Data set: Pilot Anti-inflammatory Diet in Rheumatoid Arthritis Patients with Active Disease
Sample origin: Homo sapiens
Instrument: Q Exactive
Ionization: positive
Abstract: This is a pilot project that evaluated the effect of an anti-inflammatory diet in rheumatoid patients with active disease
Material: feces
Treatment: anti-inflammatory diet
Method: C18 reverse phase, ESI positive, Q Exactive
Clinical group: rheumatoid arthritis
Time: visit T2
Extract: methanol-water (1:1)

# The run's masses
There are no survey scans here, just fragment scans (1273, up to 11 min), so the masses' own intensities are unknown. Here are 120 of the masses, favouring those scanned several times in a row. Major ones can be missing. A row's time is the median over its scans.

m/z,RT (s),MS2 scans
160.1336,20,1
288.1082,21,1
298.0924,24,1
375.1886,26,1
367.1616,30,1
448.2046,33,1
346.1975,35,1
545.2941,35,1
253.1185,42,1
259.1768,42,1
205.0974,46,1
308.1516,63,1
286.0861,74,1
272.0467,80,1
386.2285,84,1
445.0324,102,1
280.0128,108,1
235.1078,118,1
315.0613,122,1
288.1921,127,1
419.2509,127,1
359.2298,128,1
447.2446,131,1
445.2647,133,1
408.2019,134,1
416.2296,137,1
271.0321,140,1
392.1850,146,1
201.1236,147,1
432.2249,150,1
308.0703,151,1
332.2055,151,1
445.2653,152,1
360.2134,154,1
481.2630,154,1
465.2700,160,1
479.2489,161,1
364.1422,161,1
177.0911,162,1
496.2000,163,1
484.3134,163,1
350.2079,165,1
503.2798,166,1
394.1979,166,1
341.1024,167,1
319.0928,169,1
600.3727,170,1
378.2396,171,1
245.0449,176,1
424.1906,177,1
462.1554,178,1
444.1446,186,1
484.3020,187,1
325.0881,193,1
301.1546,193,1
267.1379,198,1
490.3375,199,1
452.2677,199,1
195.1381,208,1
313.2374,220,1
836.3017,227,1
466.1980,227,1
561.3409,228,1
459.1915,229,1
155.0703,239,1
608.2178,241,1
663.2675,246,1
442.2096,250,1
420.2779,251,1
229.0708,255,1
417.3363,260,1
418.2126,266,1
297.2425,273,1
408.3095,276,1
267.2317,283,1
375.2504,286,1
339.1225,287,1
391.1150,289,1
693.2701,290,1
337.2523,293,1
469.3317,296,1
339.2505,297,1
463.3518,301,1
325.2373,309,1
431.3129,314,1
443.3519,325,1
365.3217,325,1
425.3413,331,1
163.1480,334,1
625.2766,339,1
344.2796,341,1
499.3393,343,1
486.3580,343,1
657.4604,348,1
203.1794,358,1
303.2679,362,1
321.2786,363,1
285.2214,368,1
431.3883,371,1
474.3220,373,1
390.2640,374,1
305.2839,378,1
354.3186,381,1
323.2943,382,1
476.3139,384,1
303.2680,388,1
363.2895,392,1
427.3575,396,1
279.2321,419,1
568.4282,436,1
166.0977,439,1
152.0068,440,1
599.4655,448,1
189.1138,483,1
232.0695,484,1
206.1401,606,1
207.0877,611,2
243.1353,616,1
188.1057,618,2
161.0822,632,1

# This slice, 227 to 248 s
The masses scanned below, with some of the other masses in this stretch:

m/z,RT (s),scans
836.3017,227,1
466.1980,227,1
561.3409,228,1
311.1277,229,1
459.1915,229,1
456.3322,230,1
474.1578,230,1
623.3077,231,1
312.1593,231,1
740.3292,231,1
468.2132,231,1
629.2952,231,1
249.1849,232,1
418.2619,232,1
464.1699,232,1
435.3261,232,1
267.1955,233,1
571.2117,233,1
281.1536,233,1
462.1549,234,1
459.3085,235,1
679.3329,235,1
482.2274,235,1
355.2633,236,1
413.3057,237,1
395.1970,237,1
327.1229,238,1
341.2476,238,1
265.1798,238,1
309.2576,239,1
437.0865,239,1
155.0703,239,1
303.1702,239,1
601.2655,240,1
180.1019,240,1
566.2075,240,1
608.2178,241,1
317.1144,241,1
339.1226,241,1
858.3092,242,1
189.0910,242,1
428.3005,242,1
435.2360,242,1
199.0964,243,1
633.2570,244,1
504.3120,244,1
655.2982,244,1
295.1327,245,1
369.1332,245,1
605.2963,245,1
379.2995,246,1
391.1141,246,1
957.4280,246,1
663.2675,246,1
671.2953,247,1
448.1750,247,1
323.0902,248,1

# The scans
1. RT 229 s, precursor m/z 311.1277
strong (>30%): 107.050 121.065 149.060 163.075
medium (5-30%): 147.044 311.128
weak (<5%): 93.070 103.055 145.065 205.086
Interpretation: Composition C19H19O4+; not identified further. Estimated probability 1.00. Likely class: Diarylheptanoids.
Peak assignments: 107.050: C7H7O+; 121.065: C8H9O+ (C11H10O3 lost); 147.044: C9H7O2+ (C10H12O2 lost); 149.060: C9H9O2+ (C10H10O2 lost); 163.075: C10H11O2+ (C9H8O2 lost); 311.128: precursor

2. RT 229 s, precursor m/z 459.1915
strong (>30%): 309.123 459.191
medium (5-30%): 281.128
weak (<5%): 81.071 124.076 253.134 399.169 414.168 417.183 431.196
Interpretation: Ion formula probably C27H27N2O5+. Estimated probability 0.52.
Peak assignments: 281.128: C17H17N2O2+ (C10H10O3 lost); 309.123: C18H17N2O3+ (C9H10O2 lost); 459.191: precursor

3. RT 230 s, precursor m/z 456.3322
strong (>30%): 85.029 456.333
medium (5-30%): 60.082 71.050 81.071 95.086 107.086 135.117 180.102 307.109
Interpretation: [M+H]+ of CAR 18:2;O2, C25H45NO6 (rule-based lipid annotation). Only the carbons, unsaturation and extra oxygens of the chain are known.
Peak assignments: 60.082: C3H10N+; 71.050: C4H7O+; 81.071: C6H9+; 85.029: C4H5O2+; 95.086: C7H11+; 107.086: C8H11+; 135.117: C10H15+; 180.102: C10H14NO2+; 456.333: precursor

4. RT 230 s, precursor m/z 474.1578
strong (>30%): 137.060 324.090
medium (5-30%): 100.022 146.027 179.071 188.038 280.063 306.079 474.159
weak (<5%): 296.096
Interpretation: Ranked ion formulas (unconfirmed): C24H28NO7S+, score 0.80. Assuming C24H28NO7S+: peaks explained: 324.090 C15H18NO5S+, 306.079 C15H16NO4S+, 296.096 C14H18NO4S+, 280.063 C13H14NO4S+, 188.038 C7H10NO3S+, 179.071 C10H11O3+, 146.027 C5H8NO2S+, 137.060 C8H9O2+, 100.022 C4H6NS+. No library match.

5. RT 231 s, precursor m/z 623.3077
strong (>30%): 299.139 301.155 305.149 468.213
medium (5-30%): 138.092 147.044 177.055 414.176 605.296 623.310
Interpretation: C33H43N4O8+; most likely C33H42N4O8 as [M+H]+. No structure assigned. Estimated probability 0.92.
Peak assignments: 138.092: C8H12NO+; 147.044: C9H7O2+; 177.055: C10H9O3+; 299.139: C17H19N2O3+; 301.155: C17H21N2O3+; 414.176: C17H26N4O8+•; 468.213: C25H30N3O6+ (C8H13NO2 lost); 623.310: precursor

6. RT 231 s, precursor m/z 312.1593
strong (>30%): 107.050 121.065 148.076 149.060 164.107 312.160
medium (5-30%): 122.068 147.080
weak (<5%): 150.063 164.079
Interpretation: Composition C19H22NO3+; not identified further. Estimated probability 0.99.
Peak assignments: 107.050: C7H7O+; 121.065: C8H9O+ (C11H13NO2 lost); 147.080: C10H11O+ (C9H11NO2 lost); 148.076: C9H10NO+ (C10H12O2 lost); 149.060: C9H9O2+ (C10H13NO lost); 164.107: C10H14NO+ (C9H8O2 lost); 312.160: precursor

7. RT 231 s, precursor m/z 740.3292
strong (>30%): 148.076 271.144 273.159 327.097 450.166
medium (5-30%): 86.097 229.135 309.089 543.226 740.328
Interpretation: By mass alone: 86.097 C5H12N+. No confident formula. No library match.

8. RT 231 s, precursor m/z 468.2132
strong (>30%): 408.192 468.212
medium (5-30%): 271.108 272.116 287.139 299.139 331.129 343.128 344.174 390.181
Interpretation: Composition C25H30N3O6+; not identified further. Estimated probability 0.99. Likely class: Tetrapyrroles and derivatives.
Peak assignments: 271.108: C15H15N2O3+ (C10H15NO3 lost); 272.116: C15H16N2O3+•; 287.139: C16H19N2O3+ (C9H11NO3 lost); 299.139: C17H19N2O3+ (C8H11NO3 lost); 331.129: C17H19N2O5+ (C8H11NO lost); 343.128: C18H19N2O5+ (C7H11NO lost); 344.174: C19H24N2O4+•; 390.181: C23H24N3O3+ (C2H6O3 lost); 408.192: C23H26N3O4+ (C2H4O2 lost); 468.212: precursor

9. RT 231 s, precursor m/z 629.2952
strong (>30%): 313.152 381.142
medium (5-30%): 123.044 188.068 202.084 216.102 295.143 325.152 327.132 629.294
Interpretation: C33H42N4NaO7+; most likely C33H42N4O7 as [M+Na]+. No structure assigned. Estimated probability 0.80.
Peak assignments: 123.044: C7H7O2+; 188.068: C9H11NNaO2+; 216.102: C13H14NO2+; 295.143: C16H20N2NaO2+; 327.132: C16H20N2NaO4+; 629.294: precursor

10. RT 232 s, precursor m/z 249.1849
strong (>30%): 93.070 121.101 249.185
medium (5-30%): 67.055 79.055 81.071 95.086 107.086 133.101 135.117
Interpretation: Composition C16H25O2+; not identified further. Estimated probability 1.00.
Peak assignments: 67.055: C5H7+ (C11H18O2 lost); 79.055: C6H7+ (C10H18O2 lost); 81.071: C6H9+ (C10H16O2 lost); 93.070: C7H9+ (C9H16O2 lost); 95.086: C7H11+ (C9H14O2 lost); 107.086: C8H11+ (C8H14O2 lost); 121.101: C9H13+ (C7H12O2 lost); 133.101: C10H13+ (C6H12O2 lost); 135.117: C10H15+ (C6H10O2 lost); 249.185: precursor

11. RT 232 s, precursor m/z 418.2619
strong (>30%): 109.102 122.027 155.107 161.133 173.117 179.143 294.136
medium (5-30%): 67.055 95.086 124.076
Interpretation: C21H40NO5S+; most likely C21H39NO5S as [M+H]+. No structure assigned. Estimated probability 0.92. Likely class: Fatty Acyls.
Peak assignments: 67.055: C5H7+; 95.086: C7H11+; 109.102: C8H13+; 122.027: C3H8NO2S+; 124.076: C7H10NO+; 155.107: C9H15O2+; 161.133: C12H17+; 173.117: C9H17O3+; 179.143: C12H19O+; 294.136: C12H24NO5S+ (C9H16 lost)

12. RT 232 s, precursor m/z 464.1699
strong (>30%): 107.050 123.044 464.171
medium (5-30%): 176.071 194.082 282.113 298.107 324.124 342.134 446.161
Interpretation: C26H26NO7+; most likely C26H25NO7 as [M+H]+. No structure assigned. Estimated probability 0.74.
Peak assignments: 107.050: C7H7O+; 123.044: C7H7O2+; 176.071: C10H10NO2+; 194.082: C10H12NO3+; 282.113: C17H16NO3+ (C9H10O4 lost); 324.124: C19H18NO4+ (C7H8O3 lost); 342.134: C19H20NO5+ (C7H6O2 lost); 446.161: C26H24NO6+ (H2O lost); 464.171: precursor

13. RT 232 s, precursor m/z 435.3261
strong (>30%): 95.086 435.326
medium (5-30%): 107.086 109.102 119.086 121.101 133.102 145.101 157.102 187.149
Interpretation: By mass alone: 157.102 C12H13+, 145.101 C11H13+, 133.102 C10H13+, 121.101 C9H13+, 119.086 C9H11+, 109.102 C8H13+, 107.086 C8H11+, 95.086 C7H11+. No confident formula. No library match.

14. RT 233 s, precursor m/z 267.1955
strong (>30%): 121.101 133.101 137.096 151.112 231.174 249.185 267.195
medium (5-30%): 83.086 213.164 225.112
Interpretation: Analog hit: FA 18:2;O3 | [M+H-2H2O]+ | delta -26.0157 | -C2H2. 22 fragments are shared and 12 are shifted. Ion formula C16H27O3+. Treat the relationship as a lead only.
Peak assignments: 83.086: C6H11+ (C10H16O3 lost); 121.101: C9H13+ (C7H14O3 lost); 133.101: C10H13+ (C6H14O3 lost); 137.096: C9H13O+ (C7H14O2 lost); 151.112: C10H15O+ (C6H12O2 lost); 213.164: C16H21+ (3 H2O lost); 231.174: C16H23O+ (2 H2O lost); 249.185: C16H25O2+ (H2O lost); 267.195: precursor

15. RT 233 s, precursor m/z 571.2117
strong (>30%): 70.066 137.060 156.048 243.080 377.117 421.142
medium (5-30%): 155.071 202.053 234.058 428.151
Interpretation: By mass alone: 155.071 C8H11O3+, 70.066 C4H8N+. Often a marker: 70.066 (proline immonium); isomers are possible. No confident formula. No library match.

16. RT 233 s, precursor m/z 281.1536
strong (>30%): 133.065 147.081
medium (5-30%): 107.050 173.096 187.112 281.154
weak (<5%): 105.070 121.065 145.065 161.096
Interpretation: Composition C19H21O2+; not identified further. Estimated probability 1.00.
Peak assignments: 107.050: C7H7O+ (C12H14O lost); 133.065: C9H9O+ (C10H12O lost); 147.081: C10H11O+ (C9H10O lost); 173.096: C12H13O+ (C7H8O lost); 187.112: C13H15O+ (C6H6O lost); 281.154: precursor

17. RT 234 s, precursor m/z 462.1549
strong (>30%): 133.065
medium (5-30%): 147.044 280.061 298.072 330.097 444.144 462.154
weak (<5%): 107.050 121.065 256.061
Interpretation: Ranked ion formulas (unconfirmed): C26H24NO7+, score 0.83; C18H28N3O9S+, score 0.14. Assuming C26H24NO7+: assigned product ions: 444.144 C26H22NO6+, 330.097 C17H16NO6+, 298.072 C16H12NO5+, 280.061 C16H10NO4+, 147.044 C9H7O2+, 133.065 C9H9O+, 121.065 C8H9O+, 107.050 C7H7O+. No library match.

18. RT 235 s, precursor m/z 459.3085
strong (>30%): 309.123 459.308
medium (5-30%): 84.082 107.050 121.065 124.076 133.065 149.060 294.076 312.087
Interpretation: By mass alone: 124.076 C7H10NO+, 121.065 C8H9O+, 107.050 C7H7O+, 84.082 C5H10N+. Often a marker: 84.082 (lysine or pipecolate immonium); isomers are possible. No confident formula. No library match.

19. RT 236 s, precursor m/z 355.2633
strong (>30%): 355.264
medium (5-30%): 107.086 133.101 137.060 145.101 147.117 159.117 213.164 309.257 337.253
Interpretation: Composition C24H35O2+; not identified further. Estimated probability 1.00. Likely class: Steroids and steroid derivatives.
Peak assignments: 107.086: C8H11+; 133.101: C10H13+; 137.060: C8H9O2+; 145.101: C11H13+; 147.117: C11H15+; 159.117: C12H15+ (C12H20O2 lost); 213.164: C16H21+ (C8H14O2 lost); 309.257: C23H33+ (CH2O2 lost); 337.253: C24H33O+ (H2O lost); 355.264: precursor

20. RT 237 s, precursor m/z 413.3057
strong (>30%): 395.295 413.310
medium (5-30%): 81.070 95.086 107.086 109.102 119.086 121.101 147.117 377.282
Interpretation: Precursor loses H2O to 395.295. By mass alone: 147.117 C11H15+, 121.101 C9H13+, 119.086 C9H11+, 109.102 C8H13+, 107.086 C8H11+, 95.086 C7H11+, 81.070 C6H9+. No confident formula. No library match.

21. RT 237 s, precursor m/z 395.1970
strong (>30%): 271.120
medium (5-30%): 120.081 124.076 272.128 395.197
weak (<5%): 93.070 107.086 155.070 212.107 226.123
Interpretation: Ion formula probably C23H27N2O4+. Estimated probability 0.59.
Peak assignments: 120.081: C8H10N+; 124.076: C7H10NO+; 212.107: C14H14NO+ (C9H13NO3 lost); 271.120: C16H17NO3+•; 272.128: C16H18NO3+ (C7H9NO lost); 395.197: precursor

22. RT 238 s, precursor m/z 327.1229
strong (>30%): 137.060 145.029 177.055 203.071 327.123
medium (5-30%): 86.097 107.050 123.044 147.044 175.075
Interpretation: By mass alone: 123.044 C7H7O2+, 107.050 C7H7O+, 86.097 C5H12N+. Often a marker: 86.097 (leucine or isoleucine immonium); isomers are possible. No confident formula. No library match.

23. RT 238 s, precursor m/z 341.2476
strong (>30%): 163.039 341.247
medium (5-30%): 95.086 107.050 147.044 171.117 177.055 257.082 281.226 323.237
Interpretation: Ion formula probably C23H33O2+. Estimated probability 0.70.
Peak assignments: 95.086: C7H11+; 107.050: C7H7O+; 147.044: C9H7O2+ (C14H26 lost); 171.117: C13H15+ (C10H18O2 lost); 323.237: C23H31O+ (H2O lost); 341.247: precursor

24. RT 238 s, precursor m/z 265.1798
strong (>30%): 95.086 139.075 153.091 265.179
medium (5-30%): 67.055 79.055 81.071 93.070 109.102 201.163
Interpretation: Composition C16H25O3+; not identified further. Estimated probability 1.00.
Peak assignments: 67.055: C5H7+ (C11H18O3 lost); 79.055: C6H7+ (C10H18O3 lost); 81.071: C6H9+ (C10H16O3 lost); 93.070: C7H9+ (C9H16O3 lost); 95.086: C7H11+ (C9H14O3 lost); 109.102: C8H13+ (C8H12O3 lost); 139.075: C8H11O2+ (C8H14O lost); 153.091: C9H13O2+ (C7H12O lost); 201.163: C15H21+ (CH2O2 + H2O lost); 265.179: precursor

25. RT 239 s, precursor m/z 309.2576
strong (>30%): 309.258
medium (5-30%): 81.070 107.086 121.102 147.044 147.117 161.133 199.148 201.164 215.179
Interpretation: Ion formula probably C23H33+. This spectrum alone may not be enough to confirm it. Estimated probability 0.55.
Peak assignments: 81.070: C6H9+; 107.086: C8H11+; 121.102: C9H13+ (C14H20 lost); 147.117: C11H15+ (C12H18 lost); 161.133: C12H17+ (C11H16 lost); 199.148: C15H19+ (C8H14 lost); 201.164: C15H21+ (C8H12 lost); 215.179: C16H23+ (C7H10 lost); 309.258: precursor

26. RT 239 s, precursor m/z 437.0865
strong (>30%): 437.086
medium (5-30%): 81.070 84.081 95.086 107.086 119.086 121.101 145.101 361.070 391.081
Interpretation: By mass alone: 145.101 C11H13+, 121.101 C9H13+, 119.086 C9H11+, 107.086 C8H11+, 95.086 C7H11+, 84.081 C5H10N+, 81.070 C6H9+. Often a marker: 84.081 (lysine or pipecolate immonium); isomers are possible. Ranked ion formulas (unconfirmed): C15H21N2O11S+, score 0.37. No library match.

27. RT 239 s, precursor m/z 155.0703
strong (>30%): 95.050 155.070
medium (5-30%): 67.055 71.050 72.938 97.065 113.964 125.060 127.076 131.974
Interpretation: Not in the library, but it fragments like 3,4-Dimethoxy-5-hydroxybenzaldehyde (COc1cc(C=O)cc(O)c1OC) offset by -27.9949 = -CO. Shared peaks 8, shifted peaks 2. Ion C8H11O3+, neutral C8H10O3. The scaffold is a hypothesis.
Peak assignments: 67.055: C5H7+ (C3H4O3 lost); 95.050: C6H7O+ (C2H4O2 lost); 127.076: C7H11O2+ (CO lost); 155.070: precursor

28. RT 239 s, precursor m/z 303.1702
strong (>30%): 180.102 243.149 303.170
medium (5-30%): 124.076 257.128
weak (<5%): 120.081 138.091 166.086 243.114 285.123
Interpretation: C17H23N2O3+; most likely C17H22N2O3 as [M+H]+. No structure assigned. Estimated probability 0.90. Likely class: Tetrapyrroles and derivatives.
Peak assignments: 124.076: C7H10NO+ (C10H13NO2 lost); 138.091: C8H12NO+ (C9H11NO2 lost); 166.086: C9H12NO2+ (C8H11NO lost); 180.102: C10H14NO2+ (C7H9NO lost); 243.149: C15H19N2O+ (C2H4O2 lost); 257.128: C15H17N2O2+ (C2H6O lost); 303.170: precursor
Possible structures for C17H22N2O3 [M+H]+ (probability): CCC1=C(C)C(=O)NC1=Cc1[nH]c(C)c(CCC(=O)O)c1C 0.17; CCC1=C(C)C(=O)NC1=Cc1[nH]c(C)c(CC(=O)OC)c1C 0.04; C=CC1=C(C)C(Cc2[nH]cc(CCC(=O)OC)c2C)NC1=O 0.04; something else 0.75

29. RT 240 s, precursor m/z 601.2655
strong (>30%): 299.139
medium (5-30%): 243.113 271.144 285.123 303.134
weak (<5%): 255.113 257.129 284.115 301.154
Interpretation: Composition C33H37N4O7+; not identified further. Estimated probability 0.95.
Peak assignments: 243.113: C14H15N2O2+; 271.144: C16H19N2O2+; 285.123: C16H17N2O3+; 299.139: C17H19N2O3+; 301.154: C17H21N2O3+; 303.134: C16H19N2O4+

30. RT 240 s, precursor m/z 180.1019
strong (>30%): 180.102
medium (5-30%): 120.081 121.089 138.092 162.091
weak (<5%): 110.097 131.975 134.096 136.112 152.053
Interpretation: Composition C10H14NO2+; not identified further. Estimated probability 0.99.
Peak assignments: 110.097: C7H12N+ (C3H2O2 lost); 120.081: C8H10N+ (C2H4O2 lost); 121.089: C8H11N+•; 134.096: C9H12N+ (CH2O2 lost); 136.112: C9H14N+ (CO2 lost); 138.092: C8H12NO+ (C2H2O lost); 162.091: C10H12NO+ (H2O lost); 180.102: precursor

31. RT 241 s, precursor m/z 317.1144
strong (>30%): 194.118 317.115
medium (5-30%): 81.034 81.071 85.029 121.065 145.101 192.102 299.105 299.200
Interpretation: Ion formula probably C19H18NaO3+. This ion alone may not settle the call. Estimated probability 0.88.
Peak assignments: 81.034: C5H5O+; 81.071: C6H9+; 85.029: C4H5O2+; 121.065: C8H9O+ (C11H9NaO2 lost); 145.101: C11H13+ (C8H5NaO3 lost); 299.105: C19H16NaO2+ (H2O lost); 317.115: precursor

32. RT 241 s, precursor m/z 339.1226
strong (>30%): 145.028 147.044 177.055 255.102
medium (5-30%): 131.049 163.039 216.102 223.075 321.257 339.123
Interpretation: C20H18O5, [M+H]+: Demethoxycurcumin or an isomer (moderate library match). COc1cc(C=CC(=O)CC(=O)C=Cc2ccc(O)cc2)ccc1O.
Peak assignments: 131.049: C9H7O+; 145.028: C9H5O2+ (C11H14O3 lost); 147.044: C9H7O2+ (C11H12O3 lost); 177.055: C10H9O3+ (C10H10O2 lost); 223.075: C15H11O2+ (C5H8O3 lost); 255.102: C16H15O3+ (C4H4O2 lost); 339.123: precursor

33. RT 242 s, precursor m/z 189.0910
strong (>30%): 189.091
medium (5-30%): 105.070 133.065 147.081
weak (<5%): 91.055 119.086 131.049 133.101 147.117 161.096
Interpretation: Composition C12H13O2+; not identified further. Estimated probability 0.99.
Peak assignments: 91.055: C7H7+ (C5H6O2 lost); 105.070: C8H9+ (C4H4O2 lost); 119.086: C9H11+ (C3H2O2 lost); 131.049: C9H7O+ (C3H6O lost); 133.065: C9H9O+ (C3H4O lost); 133.101: C10H13+ (C2O2 lost); 147.081: C10H11O+ (C2H2O lost); 161.096: C11H13O+ (CO lost); 189.091: precursor

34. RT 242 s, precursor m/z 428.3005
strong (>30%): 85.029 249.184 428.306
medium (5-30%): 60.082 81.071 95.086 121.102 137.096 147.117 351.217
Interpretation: [M+H]+ of CAR 16:2;O2, C23H41NO6 (rule-based lipid annotation). Only the carbons, unsaturation and extra oxygens of the chain are known.
Peak assignments: 60.082: C3H10N+; 81.071: C6H9+; 85.029: C4H5O2+; 95.086: C7H11+; 121.102: C9H13+; 137.096: C9H13O+; 147.117: C11H15+; 249.184: C16H25O2+ (C7H17NO4 lost); 351.217: C20H31O5+; 428.306: precursor

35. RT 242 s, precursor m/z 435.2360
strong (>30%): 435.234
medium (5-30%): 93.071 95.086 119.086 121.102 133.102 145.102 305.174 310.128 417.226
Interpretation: C22H36NaO7+; most likely C22H36O7 as [M+Na]+. No structure assigned. Estimated probability 0.86.
Peak assignments: 93.071: C7H9+; 95.086: C7H11+; 119.086: C9H11+; 121.102: C9H13+; 133.102: C10H13+; 145.102: C11H13+; 305.174: C16H26NaO4+ (C6H10O3 lost); 417.226: C22H34NaO6+ (H2O lost); 435.234: precursor

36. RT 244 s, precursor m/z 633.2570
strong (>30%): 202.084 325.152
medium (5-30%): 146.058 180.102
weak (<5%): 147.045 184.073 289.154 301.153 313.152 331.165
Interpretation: Ranked ion formulas (unconfirmed): C36H38N2NaO7+, score 0.21. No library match.

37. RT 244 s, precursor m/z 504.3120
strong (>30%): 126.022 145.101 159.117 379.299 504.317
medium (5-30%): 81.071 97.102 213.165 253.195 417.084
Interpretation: By mass alone: 159.117 C12H15+, 145.101 C11H13+, 97.102 C7H13+, 81.071 C6H9+. No confident formula. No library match. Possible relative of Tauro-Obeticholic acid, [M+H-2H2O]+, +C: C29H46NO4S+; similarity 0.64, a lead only.

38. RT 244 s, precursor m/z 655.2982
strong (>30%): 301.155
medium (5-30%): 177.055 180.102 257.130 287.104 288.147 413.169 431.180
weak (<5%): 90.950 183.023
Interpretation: Ranked ion formulas (unconfirmed): C36H44N2NaO8+, score 0.09. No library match.

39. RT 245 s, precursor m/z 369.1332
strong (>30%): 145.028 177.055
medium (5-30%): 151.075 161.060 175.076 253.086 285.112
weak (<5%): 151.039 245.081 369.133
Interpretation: Level 2: curcumin | C21H20O6 | [M+H]+ | COc1cc(C=CC(=O)CC(=O)C=Cc2ccc(O)c(OC)c2)ccc1O The spectrum does not separate it from COc1cc(C=CC(=O)C=C(O)C=Cc2ccc(O)c(OC)c2)ccc1O.
Peak assignments: 145.028: C9H5O2+; 151.039: C8H7O3+; 151.075: C9H11O2+; 161.060: C10H9O2+; 175.076: C11H11O2+ (C10H10O4 lost); 177.055: C10H9O3+ (C11H12O3 lost); 245.081: C14H13O4+ (C7H8O2 lost); 253.086: C16H13O3+ (C5H8O3 lost); 285.112: C17H17O4+ (C4H4O2 lost); 369.133: precursor

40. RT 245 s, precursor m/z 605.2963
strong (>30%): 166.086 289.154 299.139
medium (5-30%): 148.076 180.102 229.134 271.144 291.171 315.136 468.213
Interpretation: C33H41N4O7+; most likely C33H40N4O7 as [M+H]+. No structure assigned. Estimated probability 0.71. Likely class: Tetrapyrroles and derivatives.
Peak assignments: 148.076: C9H10NO+; 166.086: C9H12NO2+; 180.102: C10H14NO2+; 229.134: C14H17N2O+; 271.144: C16H19N2O2+; 289.154: C16H21N2O3+; 291.171: C16H23N2O3+; 299.139: C17H19N2O3+; 315.136: C17H19N2O4+; 468.213: C25H30N3O6+ (C8H11NO lost)

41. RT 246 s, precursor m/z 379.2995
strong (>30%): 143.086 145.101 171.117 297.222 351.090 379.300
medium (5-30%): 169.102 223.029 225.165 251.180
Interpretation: By mass alone: 171.117 C13H15+, 169.102 C13H13+, 143.086 C11H11+. No confident formula. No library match.

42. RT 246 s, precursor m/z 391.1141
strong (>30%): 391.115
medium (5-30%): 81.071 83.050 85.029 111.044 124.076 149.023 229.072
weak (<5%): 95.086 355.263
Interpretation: Ion formula probably C18H19N2O8+. This spectrum alone may not be enough to confirm it. Estimated probability 0.54.
Peak assignments: 81.071: C6H9+; 83.050: C5H7O+; 85.029: C4H5O2+; 95.086: C7H11+; 111.044: C6H7O2+; 124.076: C7H10NO+; 149.023: C8H5O3+; 229.072: C10H13O6+ (C8H6N2O2 lost); 391.115: precursor
Possible structures for C9H9NO4 [2M+H]+ (probability): m-Hydroxyhippuric acid, O=C(O)CNC(=O)c1cccc(O)c1 0.17; Salicyluric acid, O=C(O)CNC(=O)c1ccccc1O 0.08; 4-Hydroxyhippuric acid, O=C(O)CNC(=O)c1ccc(O)cc1 0.08; something else 0.67

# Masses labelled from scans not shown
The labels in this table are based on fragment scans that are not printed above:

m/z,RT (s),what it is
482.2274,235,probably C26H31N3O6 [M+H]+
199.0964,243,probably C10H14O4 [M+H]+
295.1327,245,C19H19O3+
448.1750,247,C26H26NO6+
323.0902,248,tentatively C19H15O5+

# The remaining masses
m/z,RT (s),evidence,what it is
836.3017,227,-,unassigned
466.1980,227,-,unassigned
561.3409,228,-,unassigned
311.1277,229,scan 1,C19H19O4+
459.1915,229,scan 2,tentatively C27H27N2O5+
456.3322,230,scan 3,"CAR 18:2;O2, C25H45NO6 [M+H]+"
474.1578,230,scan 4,unassigned
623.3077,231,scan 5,probably C33H42N4O8 [M+H]+
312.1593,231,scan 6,C19H22NO3+
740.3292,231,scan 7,unassigned
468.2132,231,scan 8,C25H30N3O6+
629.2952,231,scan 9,probably C33H42N4O7 [M+Na]+
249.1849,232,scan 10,C16H25O2+
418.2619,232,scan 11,probably C21H39NO5S [M+H]+
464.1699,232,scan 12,probably C26H25NO7 [M+H]+
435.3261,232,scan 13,unassigned
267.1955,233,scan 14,C16H27O3+
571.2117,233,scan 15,unassigned
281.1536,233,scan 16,C19H21O2+
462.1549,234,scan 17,unassigned
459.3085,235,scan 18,unassigned
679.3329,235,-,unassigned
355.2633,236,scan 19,C24H35O2+
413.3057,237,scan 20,unassigned
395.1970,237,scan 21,tentatively C23H27N2O4+
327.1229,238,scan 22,unassigned
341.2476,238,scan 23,tentatively C23H33O2+
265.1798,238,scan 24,C16H25O3+
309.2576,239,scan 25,tentatively C23H33+
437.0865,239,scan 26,unassigned
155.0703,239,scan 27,C8H11O3+
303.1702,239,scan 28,probably C17H22N2O3 [M+H]+
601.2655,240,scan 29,C33H37N4O7+
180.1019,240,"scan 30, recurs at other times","C10H14NO2+ (perhaps background, or a peak's tail)"
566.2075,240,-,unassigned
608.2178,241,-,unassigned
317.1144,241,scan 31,tentatively C19H18NaO3+
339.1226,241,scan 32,"tentatively Demethoxycurcumin or an isomer, C20H18O5 [M+H]+"
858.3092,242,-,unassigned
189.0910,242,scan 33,C12H13O2+
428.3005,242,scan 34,"CAR 16:2;O2, C23H41NO6 [M+H]+"
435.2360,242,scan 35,probably C22H36O7 [M+Na]+
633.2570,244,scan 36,unassigned
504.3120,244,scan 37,unassigned
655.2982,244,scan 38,unassigned
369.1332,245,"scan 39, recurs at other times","putatively curcumin or an isomer, C21H20O6 [M+H]+ (perhaps background, or a peak's tail)"
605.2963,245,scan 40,probably C33H40N4O7 [M+H]+
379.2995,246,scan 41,unassigned
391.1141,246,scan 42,tentatively C18H19N2O8+
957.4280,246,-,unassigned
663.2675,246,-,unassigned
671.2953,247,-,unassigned